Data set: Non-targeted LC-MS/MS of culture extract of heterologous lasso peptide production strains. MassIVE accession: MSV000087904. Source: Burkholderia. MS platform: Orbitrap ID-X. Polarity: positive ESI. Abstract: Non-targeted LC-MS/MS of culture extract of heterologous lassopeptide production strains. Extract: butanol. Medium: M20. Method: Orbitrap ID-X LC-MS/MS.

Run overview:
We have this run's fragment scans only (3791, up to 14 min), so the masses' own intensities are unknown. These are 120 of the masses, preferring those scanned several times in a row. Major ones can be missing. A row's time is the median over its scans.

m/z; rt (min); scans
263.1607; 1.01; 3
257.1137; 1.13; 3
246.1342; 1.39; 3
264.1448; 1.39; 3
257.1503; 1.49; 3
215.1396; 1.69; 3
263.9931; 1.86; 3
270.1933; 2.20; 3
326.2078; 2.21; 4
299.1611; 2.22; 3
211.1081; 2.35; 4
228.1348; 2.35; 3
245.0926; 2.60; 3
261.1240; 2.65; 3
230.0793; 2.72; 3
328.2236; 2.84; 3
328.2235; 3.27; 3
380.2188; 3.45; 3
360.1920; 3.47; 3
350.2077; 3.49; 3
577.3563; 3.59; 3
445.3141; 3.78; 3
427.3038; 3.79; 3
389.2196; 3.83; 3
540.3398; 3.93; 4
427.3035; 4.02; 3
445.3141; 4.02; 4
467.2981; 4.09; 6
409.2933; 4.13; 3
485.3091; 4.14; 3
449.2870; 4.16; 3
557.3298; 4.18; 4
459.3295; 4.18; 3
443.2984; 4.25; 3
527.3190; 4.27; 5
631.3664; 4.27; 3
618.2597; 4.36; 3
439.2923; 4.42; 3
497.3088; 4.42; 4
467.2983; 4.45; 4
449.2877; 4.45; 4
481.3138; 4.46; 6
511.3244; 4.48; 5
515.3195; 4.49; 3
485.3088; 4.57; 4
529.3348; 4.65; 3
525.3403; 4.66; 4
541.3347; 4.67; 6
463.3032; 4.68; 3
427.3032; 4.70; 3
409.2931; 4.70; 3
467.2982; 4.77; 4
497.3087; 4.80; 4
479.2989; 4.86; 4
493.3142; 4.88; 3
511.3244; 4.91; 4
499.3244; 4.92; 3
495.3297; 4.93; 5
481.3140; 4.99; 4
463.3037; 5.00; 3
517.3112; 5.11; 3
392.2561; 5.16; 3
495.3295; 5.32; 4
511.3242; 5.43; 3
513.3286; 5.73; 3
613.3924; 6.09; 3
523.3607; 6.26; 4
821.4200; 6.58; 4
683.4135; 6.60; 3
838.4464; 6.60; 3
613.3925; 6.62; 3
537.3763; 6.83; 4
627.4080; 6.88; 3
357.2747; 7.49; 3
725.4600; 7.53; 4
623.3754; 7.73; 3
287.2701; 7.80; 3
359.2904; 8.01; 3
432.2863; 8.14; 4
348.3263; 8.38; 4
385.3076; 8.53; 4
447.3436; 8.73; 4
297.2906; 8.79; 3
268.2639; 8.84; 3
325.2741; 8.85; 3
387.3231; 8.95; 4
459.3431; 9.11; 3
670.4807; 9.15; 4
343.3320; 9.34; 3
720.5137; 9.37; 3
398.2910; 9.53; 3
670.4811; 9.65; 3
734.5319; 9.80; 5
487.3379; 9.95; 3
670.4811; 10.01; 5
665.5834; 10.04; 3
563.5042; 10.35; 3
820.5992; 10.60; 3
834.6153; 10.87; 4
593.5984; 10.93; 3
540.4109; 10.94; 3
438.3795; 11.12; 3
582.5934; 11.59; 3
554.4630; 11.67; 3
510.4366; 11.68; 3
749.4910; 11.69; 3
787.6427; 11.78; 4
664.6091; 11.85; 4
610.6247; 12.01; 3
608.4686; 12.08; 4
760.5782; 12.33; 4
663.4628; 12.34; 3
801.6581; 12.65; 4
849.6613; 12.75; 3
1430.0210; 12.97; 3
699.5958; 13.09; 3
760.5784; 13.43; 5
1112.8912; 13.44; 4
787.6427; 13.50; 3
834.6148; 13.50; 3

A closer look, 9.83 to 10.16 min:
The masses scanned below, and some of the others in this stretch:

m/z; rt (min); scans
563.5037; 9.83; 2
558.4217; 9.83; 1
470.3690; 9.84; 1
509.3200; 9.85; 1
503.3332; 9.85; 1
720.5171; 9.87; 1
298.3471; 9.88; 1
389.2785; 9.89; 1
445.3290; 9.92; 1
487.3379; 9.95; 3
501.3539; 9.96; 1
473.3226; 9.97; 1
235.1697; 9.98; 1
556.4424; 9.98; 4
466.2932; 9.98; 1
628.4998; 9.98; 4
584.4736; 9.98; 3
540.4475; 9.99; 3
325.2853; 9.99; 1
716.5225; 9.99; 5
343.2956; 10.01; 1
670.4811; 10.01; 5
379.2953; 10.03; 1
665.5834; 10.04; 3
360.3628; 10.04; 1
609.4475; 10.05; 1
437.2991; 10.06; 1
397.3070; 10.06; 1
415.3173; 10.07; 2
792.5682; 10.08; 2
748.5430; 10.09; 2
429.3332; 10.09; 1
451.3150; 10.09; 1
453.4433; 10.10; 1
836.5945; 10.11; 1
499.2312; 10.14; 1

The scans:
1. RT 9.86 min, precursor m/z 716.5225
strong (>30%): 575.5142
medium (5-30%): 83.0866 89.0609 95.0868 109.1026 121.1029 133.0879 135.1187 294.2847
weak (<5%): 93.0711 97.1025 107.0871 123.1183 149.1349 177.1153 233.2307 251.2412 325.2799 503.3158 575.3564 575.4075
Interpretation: Tentative composition C39H75NO8P+. Confidence 0.79. Likely class: Glycerophospholipids.
Peaks: 575.5142 C34H72O4P+ loss of C5H3NO4

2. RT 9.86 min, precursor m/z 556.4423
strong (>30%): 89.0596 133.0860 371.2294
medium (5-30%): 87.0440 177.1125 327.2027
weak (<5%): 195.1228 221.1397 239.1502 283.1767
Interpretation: Likely Octaethylene glycol monododecyl ether, CCCCCCCCCCCCOCCOCCOCCOCCOCCOCCOCCOCCO or a close isomer (C28H58O9, [M+NH4]+). Confidence 0.71.
Peaks: 87.0440 C4H7O2+ | 89.0596 C4H9O2+ | 133.0860 C6H13O3+ | 177.1125 C8H17O4+ | 327.2027 C14H31O8+

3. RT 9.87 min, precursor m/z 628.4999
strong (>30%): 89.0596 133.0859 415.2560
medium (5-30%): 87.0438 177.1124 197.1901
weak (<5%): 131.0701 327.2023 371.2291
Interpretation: [M+NH4]+ of C32H66O10; a weak lead is CCCCCCCCCCCCCCOCCOCCOCCOCCOCCOCCOCCOCCOCCO or something close to it. Confidence 0.65.
Peaks: 87.0438 C4H7O2+ | 89.0596 C4H9O2+ | 133.0859 C6H13O3+ | 177.1124 C8H17O4+ | 197.1901 C13H25O+

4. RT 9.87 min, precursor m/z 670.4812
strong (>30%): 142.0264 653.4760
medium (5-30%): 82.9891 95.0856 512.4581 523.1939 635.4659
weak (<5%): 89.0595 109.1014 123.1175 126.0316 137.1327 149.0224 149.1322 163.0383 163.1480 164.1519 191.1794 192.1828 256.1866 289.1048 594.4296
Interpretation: Candidate ion formulas, none certain: C37H69NO7P+, score 0.77. The first would be C37H68NO7P as [M+H]+. Under C37H69NO7P+: assigned product ions: 594.4296 C34H61NO5P+, 191.1794 C14H23+, 163.1480 C12H19+, 149.1322 C11H17+, 142.0264 C2H9NO4P+, 126.0316 C2H9NO3P+, 95.0856 C7H11+, 82.9891 H4O3P+. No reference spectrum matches.

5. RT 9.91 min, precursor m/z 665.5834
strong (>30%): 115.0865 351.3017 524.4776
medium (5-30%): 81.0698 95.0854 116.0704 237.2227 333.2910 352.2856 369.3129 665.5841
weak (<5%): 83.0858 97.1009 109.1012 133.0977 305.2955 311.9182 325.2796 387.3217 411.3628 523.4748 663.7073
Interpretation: Ion C40H77N2O5+, likely [M+H]+ of C40H76N2O5; structure open. Confidence 0.92.
Peaks: 81.0698 C6H9+ | 95.0854 C7H11+ | 115.0865 C5H11N2O+ | 116.0704 C5H10NO2+ | 333.2910 C21H37N2O+ | 351.3017 C21H39N2O2+ | 352.2856 C21H38NO3+ | 369.3129 C21H41N2O3+ | 387.3217 C21H43N2O4+ | 665.5841 C40H77N2O5+ precursor
Candidates for C40H76N2O5 [M+H]+, with the chance of each: CCCCCCCCCCCCCC(CC(=O)NC(CCCN)C(=O)O)OC(=O)CCCCCCCCCC1CC1CCCCCC (0.28) | CCCCCCCCCC=CCCCCCCCC(=O)OC(CCCCCCCC)CCCCCCC(=O)NC(CCCN)C(=O)O (0.15) | other (0.57)

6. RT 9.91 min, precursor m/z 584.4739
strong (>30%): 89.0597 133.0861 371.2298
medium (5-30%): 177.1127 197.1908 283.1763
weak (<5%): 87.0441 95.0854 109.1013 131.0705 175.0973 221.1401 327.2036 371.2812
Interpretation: [M+NH4]+ of C30H62O9; a weak lead is CCCCCCCCCCCCCCOCCOCCOCCOCCOCCOCCOCCOCCO or something close to it. Confidence 0.59.
Peaks: 87.0441 C4H7O2+ | 89.0597 C4H9O2+ | 133.0861 C6H13O3+ | 177.1127 C8H17O4+ | 197.1908 C13H25O+ | 283.1763 C12H27O7+

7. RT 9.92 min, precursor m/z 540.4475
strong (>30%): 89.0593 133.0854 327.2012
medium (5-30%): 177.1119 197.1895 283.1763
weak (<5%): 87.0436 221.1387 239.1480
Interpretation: [M+NH4]+ of C28H58O8; a weak lead is CCCCCCCCCCCCCCOCCOCCOCCOCCOCCOCCOCCO or something close to it. Confidence 0.60.
Peaks: 197.1895 C13H25O+ | 239.1480 C10H23O6+ | 283.1763 C12H27O7+ | 327.2012 C14H31O8+

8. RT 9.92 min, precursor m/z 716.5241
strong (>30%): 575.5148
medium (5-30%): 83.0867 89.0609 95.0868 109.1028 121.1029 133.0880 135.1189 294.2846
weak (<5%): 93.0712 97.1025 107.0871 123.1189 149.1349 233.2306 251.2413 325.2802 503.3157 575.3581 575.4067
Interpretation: Tentative composition C39H75NO8P+. Confidence 0.79. Likely class: Glycerophospholipids.
Peaks: 575.5148 C34H72O4P+ loss of C5H3NO4

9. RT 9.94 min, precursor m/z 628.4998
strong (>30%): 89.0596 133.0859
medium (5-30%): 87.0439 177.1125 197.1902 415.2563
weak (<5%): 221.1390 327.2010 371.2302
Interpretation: [M+NH4]+ of C32H66O10; a weak lead is CCCCCCCCCCCCCCOCCOCCOCCOCCOCCOCCOCCOCCOCCO or something close to it. Confidence 0.65.
Peaks: 87.0439 C4H7O2+ | 89.0596 C4H9O2+ | 133.0859 C6H13O3+ | 177.1125 C8H17O4+ | 197.1902 C13H25O+

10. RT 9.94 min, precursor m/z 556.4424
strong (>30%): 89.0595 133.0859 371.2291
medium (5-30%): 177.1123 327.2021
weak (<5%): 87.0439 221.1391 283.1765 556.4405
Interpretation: Likely Octaethylene glycol monododecyl ether, CCCCCCCCCCCCOCCOCCOCCOCCOCCOCCOCCOCCO or a close isomer (C28H58O9, [M+NH4]+). Confidence 0.71.
Peaks: 89.0595 C4H9O2+ | 133.0859 C6H13O3+ | 177.1123 C8H17O4+ | 327.2021 C14H31O8+ | 371.2291 C16H35O9+ loss of C12H27N | 556.4405 C28H62NO9+ precursor

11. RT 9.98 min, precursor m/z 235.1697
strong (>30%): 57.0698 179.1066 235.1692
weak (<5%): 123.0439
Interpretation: Composition C15H23O2+; not identified further. Confidence 1.00.
Peaks: 57.0698 C4H9+ loss of C11H14O2 | 123.0439 C7H7O2+ loss of C8H16 | 179.1066 C11H15O2+ loss of C4H8 | 235.1692 C15H23O2+ precursor

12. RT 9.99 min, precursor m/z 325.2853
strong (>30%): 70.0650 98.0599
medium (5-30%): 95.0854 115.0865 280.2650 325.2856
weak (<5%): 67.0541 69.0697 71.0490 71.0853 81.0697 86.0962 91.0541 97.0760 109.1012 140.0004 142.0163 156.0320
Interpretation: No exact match. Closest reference: Ornithine-C14:0, CCCCCCCCCCCCCC(=O)NC(CCCN)C(=O)O ([M+H]+ 343.2955), shifted by -18.0106 (-H2O). That gives C19H37N2O2+. Suggests water lost: an anhydro form, or an in-source dehydration ion of the same compound. The link is tentative.
Peaks: 67.0541 C5H7+ | 69.0697 C5H9+ | 70.0650 C4H8N+ | 71.0490 C4H7O+ | 71.0853 C5H11+ | 81.0697 C6H9+ | 95.0854 C7H11+ | 97.0760 C5H9N2+ | 98.0599 C5H8NO+ | 109.1012 C8H13+ | 115.0865 C5H11N2O+ | 325.2856 C19H37N2O2+ precursor

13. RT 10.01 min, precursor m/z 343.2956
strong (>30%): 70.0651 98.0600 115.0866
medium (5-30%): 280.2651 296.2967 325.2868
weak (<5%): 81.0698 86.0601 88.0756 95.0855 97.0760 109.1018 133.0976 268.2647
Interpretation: Composition C19H39N2O3+; not identified further. Confidence 1.00.
Peaks: 70.0651 C4H8N+ | 86.0601 C4H8NO+ | 95.0855 C7H11+ | 98.0600 C5H8NO+ | 115.0866 C5H11N2O+

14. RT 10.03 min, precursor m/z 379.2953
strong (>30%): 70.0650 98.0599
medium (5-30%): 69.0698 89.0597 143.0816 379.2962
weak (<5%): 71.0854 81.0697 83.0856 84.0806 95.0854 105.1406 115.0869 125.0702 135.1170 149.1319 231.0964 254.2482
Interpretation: Tentative composition C22H39N2O3+. Possibly formed in the source. Confidence 0.76.
Peaks: 69.0698 C5H9+ | 70.0650 C4H8N+ | 71.0854 C5H11+ | 81.0697 C6H9+ | 98.0599 C5H8NO+ | 143.0816 C6H11N2O2+ | 379.2962 C22H39N2O3+ precursor

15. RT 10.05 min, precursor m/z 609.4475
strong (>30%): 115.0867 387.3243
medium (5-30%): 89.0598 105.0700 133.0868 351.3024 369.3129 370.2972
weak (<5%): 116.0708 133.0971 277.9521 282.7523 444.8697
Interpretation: By mass alone: 115.0867 C5H11N2O+, 105.0700 C8H9+, 89.0598 C4H9O2+. No formula scored well. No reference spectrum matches.

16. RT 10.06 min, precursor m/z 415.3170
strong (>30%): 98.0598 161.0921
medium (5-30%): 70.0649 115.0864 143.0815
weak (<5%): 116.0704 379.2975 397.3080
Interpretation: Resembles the [M+H]+ spectrum of 3-hydroxyhexadecanoyl L-2-aminoadipic acid (CCCCCCCCCCCCCC(O)CC(=O)NC(CCCC(=O)O)C(=O)O, m/z 416.3007); the precursor differs by +HN -O. Ion C22H43N2O5+, neutral C22H42N2O5. The link is tentative.
Peaks: 70.0649 C4H8N+ | 98.0598 C5H8NO+ | 115.0864 C5H11N2O+ | 116.0704 C5H10NO2+ | 143.0815 C6H11N2O2+ | 161.0921 C6H13N2O3+

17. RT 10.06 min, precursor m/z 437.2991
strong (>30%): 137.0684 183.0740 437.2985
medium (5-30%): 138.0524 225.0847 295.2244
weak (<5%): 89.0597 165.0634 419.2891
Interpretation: Comes out with scan 16, and together they fit one molecule, C22H42N2O5, as [M+H]+ there and [M+Na]+ here. The ion is then C22H42N2NaO5+.
Peaks: 137.0684 C5H10N2NaO+ | 138.0524 C5H9NNaO2+ | 183.0740 C6H12N2NaO3+ | 225.0847 C8H14N2NaO4+ | 295.2244 C16H32NaO3+ loss of C6H10N2O2 | 437.2985 C22H42N2NaO5+ precursor

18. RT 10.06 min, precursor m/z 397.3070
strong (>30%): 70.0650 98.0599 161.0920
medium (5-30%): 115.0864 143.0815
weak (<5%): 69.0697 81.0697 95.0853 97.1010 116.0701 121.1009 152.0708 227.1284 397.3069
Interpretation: Appears at about the same time as scan 16, and the two masses fit one molecule, C22H42N2O5, as [M+H]+ there and [M+H-H2O]+ here. So this ion is probably C22H41N2O4+.
Peaks: 69.0697 C5H9+ | 70.0650 C4H8N+ | 81.0697 C6H9+ | 95.0853 C7H11+ | 97.1010 C7H13+ | 98.0599 C5H8NO+ | 115.0864 C5H11N2O+ | 116.0701 C5H10NO2+ | 121.1009 C9H13+ | 143.0815 C6H11N2O2+ | 161.0920 C6H13N2O3+ | 397.3069 C22H41N2O4+ precursor

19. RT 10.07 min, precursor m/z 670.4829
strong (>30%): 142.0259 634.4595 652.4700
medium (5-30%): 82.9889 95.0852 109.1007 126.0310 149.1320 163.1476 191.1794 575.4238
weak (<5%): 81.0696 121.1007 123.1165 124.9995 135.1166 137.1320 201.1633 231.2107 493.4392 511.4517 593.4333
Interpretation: Losses from the precursor: H2O to 652.4700, 2 H2O to 634.4595. Candidate ion formulas, none certain: C37H69NO7P+, score 0.56; C44H64NO4+, score 0.42. The first would be C37H68NO7P as [M+H]+. Under C37H69NO7P+: assigned ions: 652.4700 C37H67NO6P+, 634.4595 C37H65NO5P+, 593.4333 C35H62O5P+, 575.4238 C35H60O4P+, 191.1794 C14H23+, 163.1476 C12H19+, 149.1320 C11H17+, 142.0259 C2H9NO4P+, 137.1320 C10H17+, 126.0310 C2H9NO3P+, 109.1007 C8H13+, 95.0852 C7H11+, 82.9889 H4O3P+, 81.0696 C6H9+. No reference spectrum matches.

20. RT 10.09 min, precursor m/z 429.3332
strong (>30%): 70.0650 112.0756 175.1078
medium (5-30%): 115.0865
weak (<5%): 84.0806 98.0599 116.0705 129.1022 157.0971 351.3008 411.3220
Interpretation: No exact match. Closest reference: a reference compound, CCCCCCCCCCCCCCCC(=O)NCCCC(NC(C)=O)C(=O)O ([M+H]+ 413.3374), shifted by +15.9949 (+O). That gives C23H44N2O5 ([M+H]+). Reads as an extra oxygen (hydroxylated or oxidized form). The formula is firmer than the structure.
Peaks: 70.0650 C4H8N+ | 98.0599 C5H8NO+ | 112.0756 C6H10NO+ | 115.0865 C5H11N2O+ | 116.0705 C5H10NO2+ | 129.1022 C6H13N2O+ | 157.0971 C7H13N2O2+ | 175.1078 C7H15N2O3+ | 411.3220 C23H43N2O4+ loss of H2O

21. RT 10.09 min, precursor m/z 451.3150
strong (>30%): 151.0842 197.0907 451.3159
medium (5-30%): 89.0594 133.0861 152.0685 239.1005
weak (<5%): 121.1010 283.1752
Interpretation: Comes out with scan 20, and the two masses fit one molecule, C23H44N2O5, as [M+H]+ there and [M+Na]+ here. The ion is then C23H44N2NaO5+.
Peaks: 121.1010 C9H13+ | 151.0842 C6H12N2NaO+ | 152.0685 C6H11NNaO2+ | 239.1005 C9H16N2NaO4+ | 451.3159 C23H44N2NaO5+ precursor

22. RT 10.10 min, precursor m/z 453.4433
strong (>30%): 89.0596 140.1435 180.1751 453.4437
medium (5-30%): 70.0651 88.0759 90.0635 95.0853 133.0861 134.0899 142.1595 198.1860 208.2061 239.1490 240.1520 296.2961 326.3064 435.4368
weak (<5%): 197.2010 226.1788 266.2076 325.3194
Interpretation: Composition C28H57N2O2+; not identified further. Confidence 0.97.
Peaks: 70.0651 C4H8N+ | 88.0759 C4H10NO+ | 95.0853 C7H11+ | 140.1435 C9H18N+ | 142.1595 C9H20N+ | 180.1751 C12H22N+ | 197.2010 C12H25N2+ | 198.1860 C12H24NO+ | 208.2061 C14H26N+ | 296.2961 C19H38NO+ loss of C9H19NO | 326.3064 C20H40NO2+ loss of C8H17N | 453.4437 C28H57N2O2+ precursor

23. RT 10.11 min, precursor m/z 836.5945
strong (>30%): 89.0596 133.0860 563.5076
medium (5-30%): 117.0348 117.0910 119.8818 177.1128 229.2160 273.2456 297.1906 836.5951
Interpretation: By mass alone: 133.0860 C6H13O3+, 117.0910 C6H13O2+, 89.0596 C4H9O2+. No formula scored well. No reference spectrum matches.

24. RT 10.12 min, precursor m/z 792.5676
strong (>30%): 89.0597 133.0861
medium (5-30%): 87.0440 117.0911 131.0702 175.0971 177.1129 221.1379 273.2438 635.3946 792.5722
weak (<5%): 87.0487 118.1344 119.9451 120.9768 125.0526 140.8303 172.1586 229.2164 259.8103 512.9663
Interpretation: By mass alone: 133.0861 C6H13O3+, 131.0702 C6H11O3+, 117.0911 C6H13O2+, 89.0597 C4H9O2+, 87.0440 C4H7O2+. No formula scored well. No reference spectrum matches.

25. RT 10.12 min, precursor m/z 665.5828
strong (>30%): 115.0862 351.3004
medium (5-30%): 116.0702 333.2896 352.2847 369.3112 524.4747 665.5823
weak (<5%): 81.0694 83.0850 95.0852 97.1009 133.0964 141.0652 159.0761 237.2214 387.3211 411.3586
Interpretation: Ion C40H77N2O5+, likely [M+H]+ of C40H76N2O5; structure open. Confidence 0.94.
Peaks: 115.0862 C5H11N2O+ | 116.0702 C5H10NO2+ | 333.2896 C21H37N2O+ | 351.3004 C21H39N2O2+ | 352.2847 C21H38NO3+ | 369.3112 C21H41N2O3+ | 665.5823 C40H77N2O5+ precursor
Candidates for C40H76N2O5 [M+H]+, with the chance of each: CCCCCCCCCCCCCC(CC(=O)NC(CCCN)C(=O)O)OC(=O)CCCCCCCCCC1CC1CCCCCC (0.28) | CCCCCCCCCC=CCCCCCCCC(=O)OC(CCCCCCCC)CCCCCCC(=O)NC(CCCN)C(=O)O (0.15) | other (0.57)

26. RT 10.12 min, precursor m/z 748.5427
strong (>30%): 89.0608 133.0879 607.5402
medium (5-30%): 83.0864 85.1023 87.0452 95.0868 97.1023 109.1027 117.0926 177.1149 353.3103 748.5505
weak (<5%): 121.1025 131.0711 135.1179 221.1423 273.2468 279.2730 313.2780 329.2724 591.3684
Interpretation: Tentative composition C36H78NO14+.

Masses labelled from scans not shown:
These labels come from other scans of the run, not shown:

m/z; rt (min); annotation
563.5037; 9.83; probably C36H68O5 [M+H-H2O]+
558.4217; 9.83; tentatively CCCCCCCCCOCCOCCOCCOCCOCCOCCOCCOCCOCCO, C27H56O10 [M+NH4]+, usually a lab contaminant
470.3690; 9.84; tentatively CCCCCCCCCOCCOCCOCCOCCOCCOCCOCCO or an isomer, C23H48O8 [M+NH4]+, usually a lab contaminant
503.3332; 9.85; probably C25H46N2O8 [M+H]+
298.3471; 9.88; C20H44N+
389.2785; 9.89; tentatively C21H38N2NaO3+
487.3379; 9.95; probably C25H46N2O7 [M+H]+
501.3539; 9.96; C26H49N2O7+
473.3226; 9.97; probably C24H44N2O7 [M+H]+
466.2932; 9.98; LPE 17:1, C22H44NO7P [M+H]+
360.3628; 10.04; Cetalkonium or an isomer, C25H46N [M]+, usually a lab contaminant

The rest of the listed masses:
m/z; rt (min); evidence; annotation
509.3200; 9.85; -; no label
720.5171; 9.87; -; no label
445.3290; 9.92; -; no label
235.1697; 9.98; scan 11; C15H23O2+
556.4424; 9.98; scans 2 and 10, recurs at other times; likely Octaethylene glycol monododecyl ether or an isomer, C28H58O9 [M+NH4]+, usually a lab contaminant (perhaps background, or a peak's tail)
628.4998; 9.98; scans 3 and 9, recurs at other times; tentatively CCCCCCCCCCCCCCOCCOCCOCCOCCOCCOCCOCCOCCOCCO or an isomer, C32H66O10 [M+NH4]+, usually a lab contaminant (perhaps background, or a peak's tail)
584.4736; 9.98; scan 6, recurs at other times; tentatively CCCCCCCCCCCCCCOCCOCCOCCOCCOCCOCCOCCOCCO or an isomer, C30H62O9 [M+NH4]+, usually a lab contaminant (perhaps background, or a peak's tail)
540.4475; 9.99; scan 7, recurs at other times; tentatively CCCCCCCCCCCCCCOCCOCCOCCOCCOCCOCCOCCO or an isomer, C28H58O8 [M+NH4]+, usually a lab contaminant (perhaps background, or a peak's tail)
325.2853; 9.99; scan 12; C19H37N2O2+
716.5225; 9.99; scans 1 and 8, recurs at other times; tentatively C39H75NO8P+ (perhaps background, or a peak's tail)
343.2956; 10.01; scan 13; C19H39N2O3+
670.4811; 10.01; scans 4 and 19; no label
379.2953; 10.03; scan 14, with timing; probably [M+H-2H2O]+ of the molecule that gives 415.3173 (C22H42N2O5)
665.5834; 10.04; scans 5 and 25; probably C40H76N2O5 [M+H]+
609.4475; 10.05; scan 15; no label
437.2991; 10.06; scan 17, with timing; probably [M+Na]+ of the molecule that gives 415.3173 (C22H42N2O5)
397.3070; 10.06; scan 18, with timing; probably [M+H-H2O]+ of the molecule that gives 415.3173 (C22H42N2O5)
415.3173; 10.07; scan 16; probably C22H42N2O5 [M+H]+
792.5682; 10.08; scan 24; no label
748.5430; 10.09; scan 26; tentatively C36H78NO14+
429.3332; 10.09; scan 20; probably C23H44N2O5 [M+H]+
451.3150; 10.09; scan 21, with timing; probably [M+Na]+ of the molecule that gives 429.3332 (C23H44N2O5)
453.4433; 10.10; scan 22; C28H57N2O2+
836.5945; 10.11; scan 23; no label
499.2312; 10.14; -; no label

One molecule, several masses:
- At 10.07 min, 4 masses probably come from one molecule, C22H42N2O5: 415.3173 [M+H]+, 437.2991 [M+Na]+, 397.3070 [M+H-H2O]+ and 379.2953 [M+H-2H2O]+.
- At 10.09 min, 2 masses probably come from one molecule, C23H44N2O5: 429.3332 [M+H]+ and 451.3150 [M+Na]+.